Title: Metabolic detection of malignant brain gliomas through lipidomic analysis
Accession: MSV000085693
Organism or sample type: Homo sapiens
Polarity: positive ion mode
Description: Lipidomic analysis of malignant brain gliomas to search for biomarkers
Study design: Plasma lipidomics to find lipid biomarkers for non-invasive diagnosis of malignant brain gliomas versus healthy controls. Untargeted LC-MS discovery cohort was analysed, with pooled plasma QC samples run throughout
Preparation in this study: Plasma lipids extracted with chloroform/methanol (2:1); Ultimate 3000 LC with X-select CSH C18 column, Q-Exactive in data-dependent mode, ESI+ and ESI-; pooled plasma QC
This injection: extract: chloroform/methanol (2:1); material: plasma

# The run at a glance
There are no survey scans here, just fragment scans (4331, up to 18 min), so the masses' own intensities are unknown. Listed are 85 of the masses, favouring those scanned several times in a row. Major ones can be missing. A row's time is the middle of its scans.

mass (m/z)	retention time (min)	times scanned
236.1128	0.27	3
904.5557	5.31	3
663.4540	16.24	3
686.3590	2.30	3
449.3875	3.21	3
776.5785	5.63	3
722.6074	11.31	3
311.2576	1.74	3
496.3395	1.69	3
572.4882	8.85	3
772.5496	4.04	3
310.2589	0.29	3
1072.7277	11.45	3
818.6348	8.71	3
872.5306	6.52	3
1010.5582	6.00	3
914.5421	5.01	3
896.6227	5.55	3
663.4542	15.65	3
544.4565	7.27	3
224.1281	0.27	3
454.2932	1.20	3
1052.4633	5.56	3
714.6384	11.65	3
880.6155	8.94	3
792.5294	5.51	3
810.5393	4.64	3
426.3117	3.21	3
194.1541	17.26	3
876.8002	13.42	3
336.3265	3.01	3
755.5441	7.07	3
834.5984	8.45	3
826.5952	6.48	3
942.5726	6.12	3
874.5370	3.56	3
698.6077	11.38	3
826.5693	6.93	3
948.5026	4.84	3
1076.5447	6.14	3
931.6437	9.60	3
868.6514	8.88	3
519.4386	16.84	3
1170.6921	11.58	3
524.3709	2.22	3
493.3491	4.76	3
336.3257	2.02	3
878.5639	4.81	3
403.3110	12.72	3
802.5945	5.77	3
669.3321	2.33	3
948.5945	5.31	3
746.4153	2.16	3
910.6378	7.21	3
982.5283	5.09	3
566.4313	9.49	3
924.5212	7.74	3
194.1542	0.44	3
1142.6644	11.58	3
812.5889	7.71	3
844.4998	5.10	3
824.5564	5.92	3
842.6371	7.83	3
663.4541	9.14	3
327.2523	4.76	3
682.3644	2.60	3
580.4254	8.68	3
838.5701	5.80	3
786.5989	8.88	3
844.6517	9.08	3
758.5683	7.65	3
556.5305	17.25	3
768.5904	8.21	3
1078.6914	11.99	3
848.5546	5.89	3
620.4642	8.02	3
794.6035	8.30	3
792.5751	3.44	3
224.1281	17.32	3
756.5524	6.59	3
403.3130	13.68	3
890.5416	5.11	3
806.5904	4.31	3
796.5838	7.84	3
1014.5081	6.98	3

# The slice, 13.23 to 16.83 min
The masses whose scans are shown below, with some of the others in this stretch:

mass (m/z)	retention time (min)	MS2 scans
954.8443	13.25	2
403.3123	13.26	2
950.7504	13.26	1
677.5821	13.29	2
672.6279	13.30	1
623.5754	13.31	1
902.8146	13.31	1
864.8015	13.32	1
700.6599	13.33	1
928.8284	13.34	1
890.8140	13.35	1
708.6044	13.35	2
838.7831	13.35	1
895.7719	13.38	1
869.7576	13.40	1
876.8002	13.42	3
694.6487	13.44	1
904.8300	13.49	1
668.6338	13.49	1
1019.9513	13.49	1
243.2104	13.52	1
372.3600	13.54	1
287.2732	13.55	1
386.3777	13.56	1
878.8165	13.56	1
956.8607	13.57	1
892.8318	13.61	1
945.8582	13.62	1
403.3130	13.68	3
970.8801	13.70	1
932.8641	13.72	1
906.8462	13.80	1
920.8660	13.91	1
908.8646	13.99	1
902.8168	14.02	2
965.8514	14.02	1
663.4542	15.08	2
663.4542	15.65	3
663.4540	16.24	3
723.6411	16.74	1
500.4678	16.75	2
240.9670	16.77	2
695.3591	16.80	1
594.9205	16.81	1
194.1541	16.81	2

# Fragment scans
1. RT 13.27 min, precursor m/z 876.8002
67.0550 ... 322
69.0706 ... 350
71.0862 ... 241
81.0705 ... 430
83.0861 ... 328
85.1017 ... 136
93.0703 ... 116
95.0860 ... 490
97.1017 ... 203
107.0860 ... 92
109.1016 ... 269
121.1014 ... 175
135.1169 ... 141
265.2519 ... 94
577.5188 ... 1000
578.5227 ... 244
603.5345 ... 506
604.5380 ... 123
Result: triacylglycerol; TG 52:2; C55H102O6; [M+NH4]+. Sum composition; the individual chains are not resolved.
Peak formulas, by exact mass:
  67.0550 = C5H7+
  69.0706 = C5H9+
  71.0862 = C5H11+
  81.0705 = C6H9+
  83.0861 = C6H11+
  85.1017 = C6H13+
  93.0703 = C7H9+
  95.0860 = C7H11+
  97.1017 = C7H13+
  107.0860 = C8H11+
  109.1016 = C8H13+
  121.1014 = C9H13+
  135.1169 = C10H15+
  265.2519 = C18H33O+
  577.5188 = C37H69O4+
  603.5345 = C39H71O4+

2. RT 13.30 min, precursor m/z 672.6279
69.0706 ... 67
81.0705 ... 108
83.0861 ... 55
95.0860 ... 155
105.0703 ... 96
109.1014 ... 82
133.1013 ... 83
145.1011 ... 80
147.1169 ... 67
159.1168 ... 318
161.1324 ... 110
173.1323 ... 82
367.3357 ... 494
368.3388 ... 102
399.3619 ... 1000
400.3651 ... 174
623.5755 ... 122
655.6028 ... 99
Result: Likely formula C44H78O3 ([M+NH4]+, ion C44H82NO3+). Likely class: Steroids and steroid derivatives.
Chance of each structure for C44H78O3 [M+NH4]+:
  0.11 CCCCCCCCCCCCCCCC(=O)OC1CCC2(C)C(=CC(OC)C3C2CCC2(C)C(C(C)CCCC(C)C)CCC32)C1 (in silico)
  0.03 CCCCCCCCCCCCCCCC(=O)OC1C=C2C(OC)CC3C(CCC4(C)C(C(C)CCCC(C)C)CCC34)C2(C)CC1 (in silico)
  0.86 none of these
Peak formulas, by exact mass:
  69.0706 = C5H9+
  81.0705 = C6H9+
  83.0861 = C6H11+
  95.0860 = C7H11+
  105.0703 = C8H9+
  109.1014 = C8H13+
  133.1013 = C10H13+
  145.1011 = C11H13+
  147.1169 = C11H15+
  159.1168 = C12H15+
  161.1324 = C12H17+
  173.1323 = C13H17+
  367.3357 = C27H43+
  399.3619 = C28H47O+
  623.5755 = C43H75O2+
  655.6028 = C44H79O3+

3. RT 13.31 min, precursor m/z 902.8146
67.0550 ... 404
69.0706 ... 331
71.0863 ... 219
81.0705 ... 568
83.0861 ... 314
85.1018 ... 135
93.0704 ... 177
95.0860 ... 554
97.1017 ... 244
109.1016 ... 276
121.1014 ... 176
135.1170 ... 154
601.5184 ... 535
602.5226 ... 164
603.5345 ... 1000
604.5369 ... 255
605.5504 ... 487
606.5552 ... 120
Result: [M+NH4]+ of TG 54:3, C57H104O6 (rule-based lipid annotation).
Peak formulas, by exact mass:
  67.0550 = C5H7+
  69.0706 = C5H9+
  71.0863 = C5H11+
  81.0705 = C6H9+
  83.0861 = C6H11+
  85.1018 = C6H13+
  93.0704 = C7H9+
  95.0860 = C7H11+
  97.1017 = C7H13+
  109.1016 = C8H13+
  121.1014 = C9H13+
  135.1170 = C10H15+
  601.5184 = C39H69O4+
  603.5345 = C39H71O4+
  605.5504 = C39H73O4+

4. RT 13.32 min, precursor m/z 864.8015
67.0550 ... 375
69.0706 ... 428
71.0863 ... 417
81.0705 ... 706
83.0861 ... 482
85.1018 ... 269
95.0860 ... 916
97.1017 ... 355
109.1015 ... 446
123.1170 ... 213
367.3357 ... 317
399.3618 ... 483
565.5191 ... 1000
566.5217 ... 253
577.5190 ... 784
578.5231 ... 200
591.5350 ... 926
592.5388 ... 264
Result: Lipid: TG 51:1 (C54H102O6, [M+NH4]+).
Peak formulas, by exact mass:
  67.0550 = C5H7+
  69.0706 = C5H9+
  71.0863 = C5H11+
  81.0705 = C6H9+
  83.0861 = C6H11+
  85.1018 = C6H13+
  95.0860 = C7H11+
  97.1017 = C7H13+
  109.1015 = C8H13+
  123.1170 = C9H15+
  367.3357 = C27H43+
  399.3618 = C28H47O+
  565.5191 = C36H69O4+
  577.5190 = C37H69O4+
  591.5350 = C38H71O4+

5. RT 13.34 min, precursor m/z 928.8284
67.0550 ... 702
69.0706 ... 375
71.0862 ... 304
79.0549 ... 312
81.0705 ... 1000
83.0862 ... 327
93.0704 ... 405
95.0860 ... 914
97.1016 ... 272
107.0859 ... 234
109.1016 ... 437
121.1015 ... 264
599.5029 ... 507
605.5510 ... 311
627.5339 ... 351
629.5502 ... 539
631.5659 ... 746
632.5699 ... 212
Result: [M+NH4]+ of TG 56:4, C59H106O6 (rule-based lipid annotation). Only the total of carbons and double bonds is known.
Peak formulas, by exact mass:
  67.0550 = C5H7+
  69.0706 = C5H9+
  71.0862 = C5H11+
  79.0549 = C6H7+
  81.0705 = C6H9+
  83.0862 = C6H11+
  93.0704 = C7H9+
  95.0860 = C7H11+
  97.1016 = C7H13+
  107.0859 = C8H11+
  109.1016 = C8H13+
  121.1015 = C9H13+
  599.5029 = C39H67O4+
  605.5510 = C39H73O4+
  627.5339 = C41H71O4+
  629.5502 = C41H73O4+
  631.5659 = C41H75O4+

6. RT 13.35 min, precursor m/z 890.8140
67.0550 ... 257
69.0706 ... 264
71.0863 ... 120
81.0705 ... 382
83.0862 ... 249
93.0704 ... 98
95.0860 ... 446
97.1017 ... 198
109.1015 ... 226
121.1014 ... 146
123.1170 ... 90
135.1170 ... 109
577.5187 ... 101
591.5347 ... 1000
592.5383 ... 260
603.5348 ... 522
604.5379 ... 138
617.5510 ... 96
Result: Level 3: TG 53:2 | C56H104O6 | [M+NH4]+. Only the total of carbons and double bonds is known.
Peak formulas, by exact mass:
  67.0550 = C5H7+
  69.0706 = C5H9+
  71.0863 = C5H11+
  81.0705 = C6H9+
  83.0862 = C6H11+
  93.0704 = C7H9+
  95.0860 = C7H11+
  97.1017 = C7H13+
  109.1015 = C8H13+
  121.1014 = C9H13+
  123.1170 = C9H15+
  135.1170 = C10H15+
  577.5187 = C37H69O4+
  591.5347 = C38H71O4+
  603.5348 = C39H71O4+
  617.5510 = C40H73O4+

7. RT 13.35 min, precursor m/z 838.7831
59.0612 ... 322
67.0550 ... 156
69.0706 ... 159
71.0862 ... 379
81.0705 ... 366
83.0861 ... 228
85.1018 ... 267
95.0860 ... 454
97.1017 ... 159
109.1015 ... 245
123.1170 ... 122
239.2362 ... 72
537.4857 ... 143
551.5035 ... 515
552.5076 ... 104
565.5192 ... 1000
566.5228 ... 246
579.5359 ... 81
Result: [M+NH4]+ of TG 49:0, C52H100O6 (rule-based lipid annotation).
Peak formulas, by exact mass:
  67.0550 = C5H7+
  69.0706 = C5H9+
  71.0862 = C5H11+
  81.0705 = C6H9+
  83.0861 = C6H11+
  85.1018 = C6H13+
  95.0860 = C7H11+
  97.1017 = C7H13+
  109.1015 = C8H13+
  123.1170 = C9H15+
  239.2362 = C16H31O+
  537.4857 = C34H65O4+
  551.5035 = C35H67O4+
  565.5192 = C36H69O4+
  579.5359 = C37H71O4+

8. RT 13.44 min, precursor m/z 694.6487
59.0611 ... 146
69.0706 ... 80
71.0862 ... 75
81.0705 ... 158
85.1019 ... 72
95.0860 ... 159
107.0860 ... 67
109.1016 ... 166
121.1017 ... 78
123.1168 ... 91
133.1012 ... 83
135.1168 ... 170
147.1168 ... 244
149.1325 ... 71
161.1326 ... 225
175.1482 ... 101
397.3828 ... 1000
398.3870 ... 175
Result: [M+NH4]+ of C47H80O2: SE 29:1/18:2, CCCCCC=CCC=CCCCCCCCC(=O)OC1CCC2(C)C(=CCC3C2CCC2(C)C(C(C)CCC(CC)C(C)C)CCC32)C1, or an isomer much like it. Likely class: Steroids and steroid derivatives.
Chance of each structure for C47H80O2 [M+NH4]+:
  0.48 SE 29:1/18:2, CCCCCC=CCC=CCCCCCCCC(=O)OC1CCC2(C)C(=CCC3C2CCC2(C)C(C(C)CCC(CC)C(C)C)CCC32)C1
  0.03 CCCCCCCCCC=CC=CCCCCCC(=O)OC1CCC2(C)C(=CCC3C2CCC2(C)C(C(C)CCC(C)C(C)C)CCC32)C1
  0.49 none of these
Peak formulas, by exact mass:
  69.0706 = C5H9+
  71.0862 = C5H11+
  81.0705 = C6H9+
  85.1019 = C6H13+
  95.0860 = C7H11+
  107.0860 = C8H11+
  109.1016 = C8H13+
  121.1017 = C9H13+
  123.1168 = C9H15+
  133.1012 = C10H13+
  135.1168 = C10H15+
  147.1168 = C11H15+
  149.1325 = C11H17+
  161.1326 = C12H17+
  175.1482 = C13H19+
  397.3828 = C29H49+

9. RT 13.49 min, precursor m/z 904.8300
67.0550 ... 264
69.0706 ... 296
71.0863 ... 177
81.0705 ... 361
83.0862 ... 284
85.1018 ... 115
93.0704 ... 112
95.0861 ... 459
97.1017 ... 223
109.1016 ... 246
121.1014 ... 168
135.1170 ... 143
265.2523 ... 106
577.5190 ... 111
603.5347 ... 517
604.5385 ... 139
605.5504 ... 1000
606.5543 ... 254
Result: Level 3: TG 54:2 | C57H106O6 | [M+NH4]+.
Peak formulas, by exact mass:
  67.0550 = C5H7+
  69.0706 = C5H9+
  71.0863 = C5H11+
  81.0705 = C6H9+
  83.0862 = C6H11+
  85.1018 = C6H13+
  93.0704 = C7H9+
  95.0861 = C7H11+
  97.1017 = C7H13+
  109.1016 = C8H13+
  121.1014 = C9H13+
  135.1170 = C10H15+
  265.2523 = C18H33O+
  577.5190 = C37H69O4+
  603.5347 = C39H71O4+
  605.5504 = C39H73O4+

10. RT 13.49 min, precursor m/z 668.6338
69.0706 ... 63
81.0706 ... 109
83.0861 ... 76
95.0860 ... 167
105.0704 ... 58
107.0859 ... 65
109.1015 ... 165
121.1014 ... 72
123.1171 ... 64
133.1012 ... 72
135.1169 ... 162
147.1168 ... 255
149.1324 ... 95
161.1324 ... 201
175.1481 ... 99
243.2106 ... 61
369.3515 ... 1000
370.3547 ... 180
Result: Fragments are those of a cholesteryl ester. Mass fits CE 18:1, C45H78O2, as [M+NH4]+.
Peak formulas, by exact mass:
  69.0706 = C5H9+
  81.0706 = C6H9+
  83.0861 = C6H11+
  95.0860 = C7H11+
  105.0704 = C8H9+
  107.0859 = C8H11+
  109.1015 = C8H13+
  121.1014 = C9H13+
  123.1171 = C9H15+
  133.1012 = C10H13+
  135.1169 = C10H15+
  147.1168 = C11H15+
  149.1324 = C11H17+
  161.1324 = C12H17+
  175.1481 = C13H19+
  243.2106 = C18H27+
  369.3515 = C27H45+

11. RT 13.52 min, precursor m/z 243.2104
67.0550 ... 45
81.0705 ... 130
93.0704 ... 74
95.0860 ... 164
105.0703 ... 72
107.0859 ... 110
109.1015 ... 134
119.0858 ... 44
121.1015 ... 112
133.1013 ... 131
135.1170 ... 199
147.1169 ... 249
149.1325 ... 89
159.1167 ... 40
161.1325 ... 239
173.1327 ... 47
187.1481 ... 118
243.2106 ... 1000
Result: Composition C18H27+; not identified further.
Peak formulas, by exact mass:
  67.0550 = C5H7+
  81.0705 = C6H9+
  93.0704 = C7H9+
  95.0860 = C7H11+
  105.0703 = C8H9+
  107.0859 = C8H11+
  109.1015 = C8H13+
  119.0858 = C9H11+
  121.1015 = C9H13+
  133.1013 = C10H13+
  135.1170 = C10H15+
  147.1169 = C11H15+
  149.1325 = C11H17+
  159.1167 = C12H15+
  161.1325 = C12H17+
  173.1327 = C13H17+
  187.1481 = C14H19+
  243.2106 = C18H27+ (precursor)

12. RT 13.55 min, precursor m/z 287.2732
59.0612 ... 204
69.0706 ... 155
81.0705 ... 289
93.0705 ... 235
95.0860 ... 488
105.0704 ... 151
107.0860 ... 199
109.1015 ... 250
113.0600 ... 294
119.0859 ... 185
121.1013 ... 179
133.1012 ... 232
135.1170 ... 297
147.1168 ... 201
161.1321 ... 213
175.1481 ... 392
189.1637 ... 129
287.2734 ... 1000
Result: Composition C21H35+; not identified further.
Peak formulas, by exact mass:
  69.0706 = C5H9+
  81.0705 = C6H9+
  93.0705 = C7H9+
  95.0860 = C7H11+
  105.0704 = C8H9+
  107.0860 = C8H11+
  109.1015 = C8H13+
  119.0859 = C9H11+
  121.1013 = C9H13+
  133.1012 = C10H13+
  135.1170 = C10H15+
  147.1168 = C11H15+
  161.1321 = C12H17+
  175.1481 = C13H19+
  189.1637 = C14H21+
  287.2734 = C21H35+ (precursor)

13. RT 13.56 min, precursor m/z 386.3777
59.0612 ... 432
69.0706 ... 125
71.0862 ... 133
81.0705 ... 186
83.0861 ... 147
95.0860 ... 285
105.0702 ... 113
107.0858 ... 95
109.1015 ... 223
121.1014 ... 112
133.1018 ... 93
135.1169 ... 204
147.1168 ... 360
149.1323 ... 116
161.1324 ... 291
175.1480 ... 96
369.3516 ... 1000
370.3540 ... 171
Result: Composition C27H48N+; not identified further. Likely class: Steroids and steroid derivatives.
Peak formulas, by exact mass:
  69.0706 = C5H9+
  71.0862 = C5H11+
  81.0705 = C6H9+
  83.0861 = C6H11+
  95.0860 = C7H11+
  105.0702 = C8H9+
  107.0858 = C8H11+
  109.1015 = C8H13+
  121.1014 = C9H13+
  133.1018 = C10H13+
  135.1169 = C10H15+
  147.1168 = C11H15+
  149.1323 = C11H17+
  161.1324 = C12H17+
  175.1480 = C13H19+
  369.3516 = C27H45+

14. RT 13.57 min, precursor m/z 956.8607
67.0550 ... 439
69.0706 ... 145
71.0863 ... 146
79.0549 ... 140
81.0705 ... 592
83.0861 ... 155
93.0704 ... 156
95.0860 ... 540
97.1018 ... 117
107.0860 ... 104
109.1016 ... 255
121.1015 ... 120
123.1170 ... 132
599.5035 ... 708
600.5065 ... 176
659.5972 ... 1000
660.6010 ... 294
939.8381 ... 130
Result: [M+NH4]+ of TG 58:4, C61H110O6 (rule-based lipid annotation). Only the total of carbons and double bonds is known.
Peak formulas, by exact mass:
  67.0550 = C5H7+
  69.0706 = C5H9+
  71.0863 = C5H11+
  79.0549 = C6H7+
  81.0705 = C6H9+
  83.0861 = C6H11+
  93.0704 = C7H9+
  95.0860 = C7H11+
  97.1018 = C7H13+
  107.0860 = C8H11+
  109.1016 = C8H13+
  121.1015 = C9H13+
  123.1170 = C9H15+
  599.5035 = C39H67O4+
  659.5972 = C43H79O4+
  939.8381 = C61H111O6+

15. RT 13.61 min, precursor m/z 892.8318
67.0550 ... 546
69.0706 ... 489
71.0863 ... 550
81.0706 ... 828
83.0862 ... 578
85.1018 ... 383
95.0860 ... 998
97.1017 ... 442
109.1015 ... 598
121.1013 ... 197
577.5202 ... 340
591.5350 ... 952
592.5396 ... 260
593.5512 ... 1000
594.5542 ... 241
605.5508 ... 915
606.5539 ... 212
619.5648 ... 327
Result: Composition C56H110NO6+; not identified further. Likely class: Glycerolipids.
Peak formulas, by exact mass:
  67.0550 = C5H7+
  69.0706 = C5H9+
  71.0863 = C5H11+
  81.0706 = C6H9+
  83.0862 = C6H11+
  85.1018 = C6H13+
  95.0860 = C7H11+
  97.1017 = C7H13+
  109.1015 = C8H13+
  121.1013 = C9H13+
  577.5202 = C37H69O4+
  591.5350 = C38H71O4+
  593.5512 = C38H73O4+
  605.5508 = C39H73O4+
  619.5648 = C40H75O4+

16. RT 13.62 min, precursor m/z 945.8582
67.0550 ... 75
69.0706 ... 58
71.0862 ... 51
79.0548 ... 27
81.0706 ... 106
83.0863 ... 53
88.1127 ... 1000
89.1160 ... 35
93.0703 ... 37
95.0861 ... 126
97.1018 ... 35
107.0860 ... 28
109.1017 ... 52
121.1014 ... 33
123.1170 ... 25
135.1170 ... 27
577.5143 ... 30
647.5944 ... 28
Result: Composition C60H114NO6+; not identified further. Likely class: Glycerolipids. What was isolated is the M+1 isotope of that ion.

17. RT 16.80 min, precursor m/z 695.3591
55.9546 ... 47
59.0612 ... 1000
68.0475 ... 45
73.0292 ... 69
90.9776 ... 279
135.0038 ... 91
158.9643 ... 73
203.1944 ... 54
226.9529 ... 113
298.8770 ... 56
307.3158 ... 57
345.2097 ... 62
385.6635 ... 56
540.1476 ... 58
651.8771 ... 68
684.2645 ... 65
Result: By mass alone: 73.0292 C3H5O2+, 59.0612 C2H7N2+. No confident formula. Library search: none.

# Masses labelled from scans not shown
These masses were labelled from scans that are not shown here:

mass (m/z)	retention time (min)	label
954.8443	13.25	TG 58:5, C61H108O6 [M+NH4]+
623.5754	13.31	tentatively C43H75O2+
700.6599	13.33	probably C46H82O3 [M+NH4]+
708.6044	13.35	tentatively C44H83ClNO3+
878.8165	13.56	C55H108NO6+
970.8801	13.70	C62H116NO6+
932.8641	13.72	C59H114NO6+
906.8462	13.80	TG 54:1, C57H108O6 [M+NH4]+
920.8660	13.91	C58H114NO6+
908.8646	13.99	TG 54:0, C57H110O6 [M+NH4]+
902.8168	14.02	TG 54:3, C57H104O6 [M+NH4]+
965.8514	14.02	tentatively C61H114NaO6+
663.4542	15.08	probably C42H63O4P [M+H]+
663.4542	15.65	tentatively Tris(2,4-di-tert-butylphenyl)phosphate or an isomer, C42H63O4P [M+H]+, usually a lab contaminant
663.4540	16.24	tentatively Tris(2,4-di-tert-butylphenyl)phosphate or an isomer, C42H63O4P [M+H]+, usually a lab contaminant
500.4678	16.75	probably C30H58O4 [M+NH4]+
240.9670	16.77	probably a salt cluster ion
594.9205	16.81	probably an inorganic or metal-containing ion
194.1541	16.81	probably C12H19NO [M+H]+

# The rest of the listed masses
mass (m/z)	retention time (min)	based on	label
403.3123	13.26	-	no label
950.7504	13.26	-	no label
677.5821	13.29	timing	probably [M+Na]+ of the molecule that gives 672.6279 (C44H78O3)
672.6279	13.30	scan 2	probably C44H78O3 [M+NH4]+
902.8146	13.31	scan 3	TG 54:3, C57H104O6 [M+NH4]+
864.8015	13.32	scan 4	TG 51:1, C54H102O6 [M+NH4]+
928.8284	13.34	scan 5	TG 56:4, C59H106O6 [M+NH4]+
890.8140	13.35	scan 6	TG 53:2, C56H104O6 [M+NH4]+
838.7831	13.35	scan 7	TG 49:0, C52H100O6 [M+NH4]+
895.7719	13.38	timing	probably [M+Na]+ of the molecule that gives 890.8140 (TG 53:2)
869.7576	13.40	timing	probably [M+Na]+ of the molecule that gives 864.8015 (TG 51:1)
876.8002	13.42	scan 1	TG 52:2, C55H102O6 [M+NH4]+
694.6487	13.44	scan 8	SE 29:1/18:2 or an isomer, C47H80O2 [M+NH4]+
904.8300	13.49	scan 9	TG 54:2, C57H106O6 [M+NH4]+
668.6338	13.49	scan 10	CE 18:1, C45H78O2 [M+NH4]+
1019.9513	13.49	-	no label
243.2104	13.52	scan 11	C18H27+
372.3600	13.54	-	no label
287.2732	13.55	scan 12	C21H35+
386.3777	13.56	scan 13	C27H48N+
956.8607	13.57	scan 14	TG 58:4, C61H110O6 [M+NH4]+
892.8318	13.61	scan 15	C56H110NO6+
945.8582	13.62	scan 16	perhaps an isotope peak of C60H114NO6+
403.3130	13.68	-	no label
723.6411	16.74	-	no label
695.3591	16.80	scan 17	no label

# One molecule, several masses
- At 13.30 min, 2 masses probably come from one molecule, C44H78O3: 672.6279 [M+NH4]+ and 677.5821 [M+Na]+.
- At 13.32 min, 2 masses probably come from one molecule, TG 51:1 (C54H102O6): 864.8015 [M+NH4]+ and 869.7576 [M+Na]+.
- At 13.35 min, 2 masses probably come from one molecule, TG 53:2 (C56H104O6): 890.8140 [M+NH4]+ and 895.7719 [M+Na]+.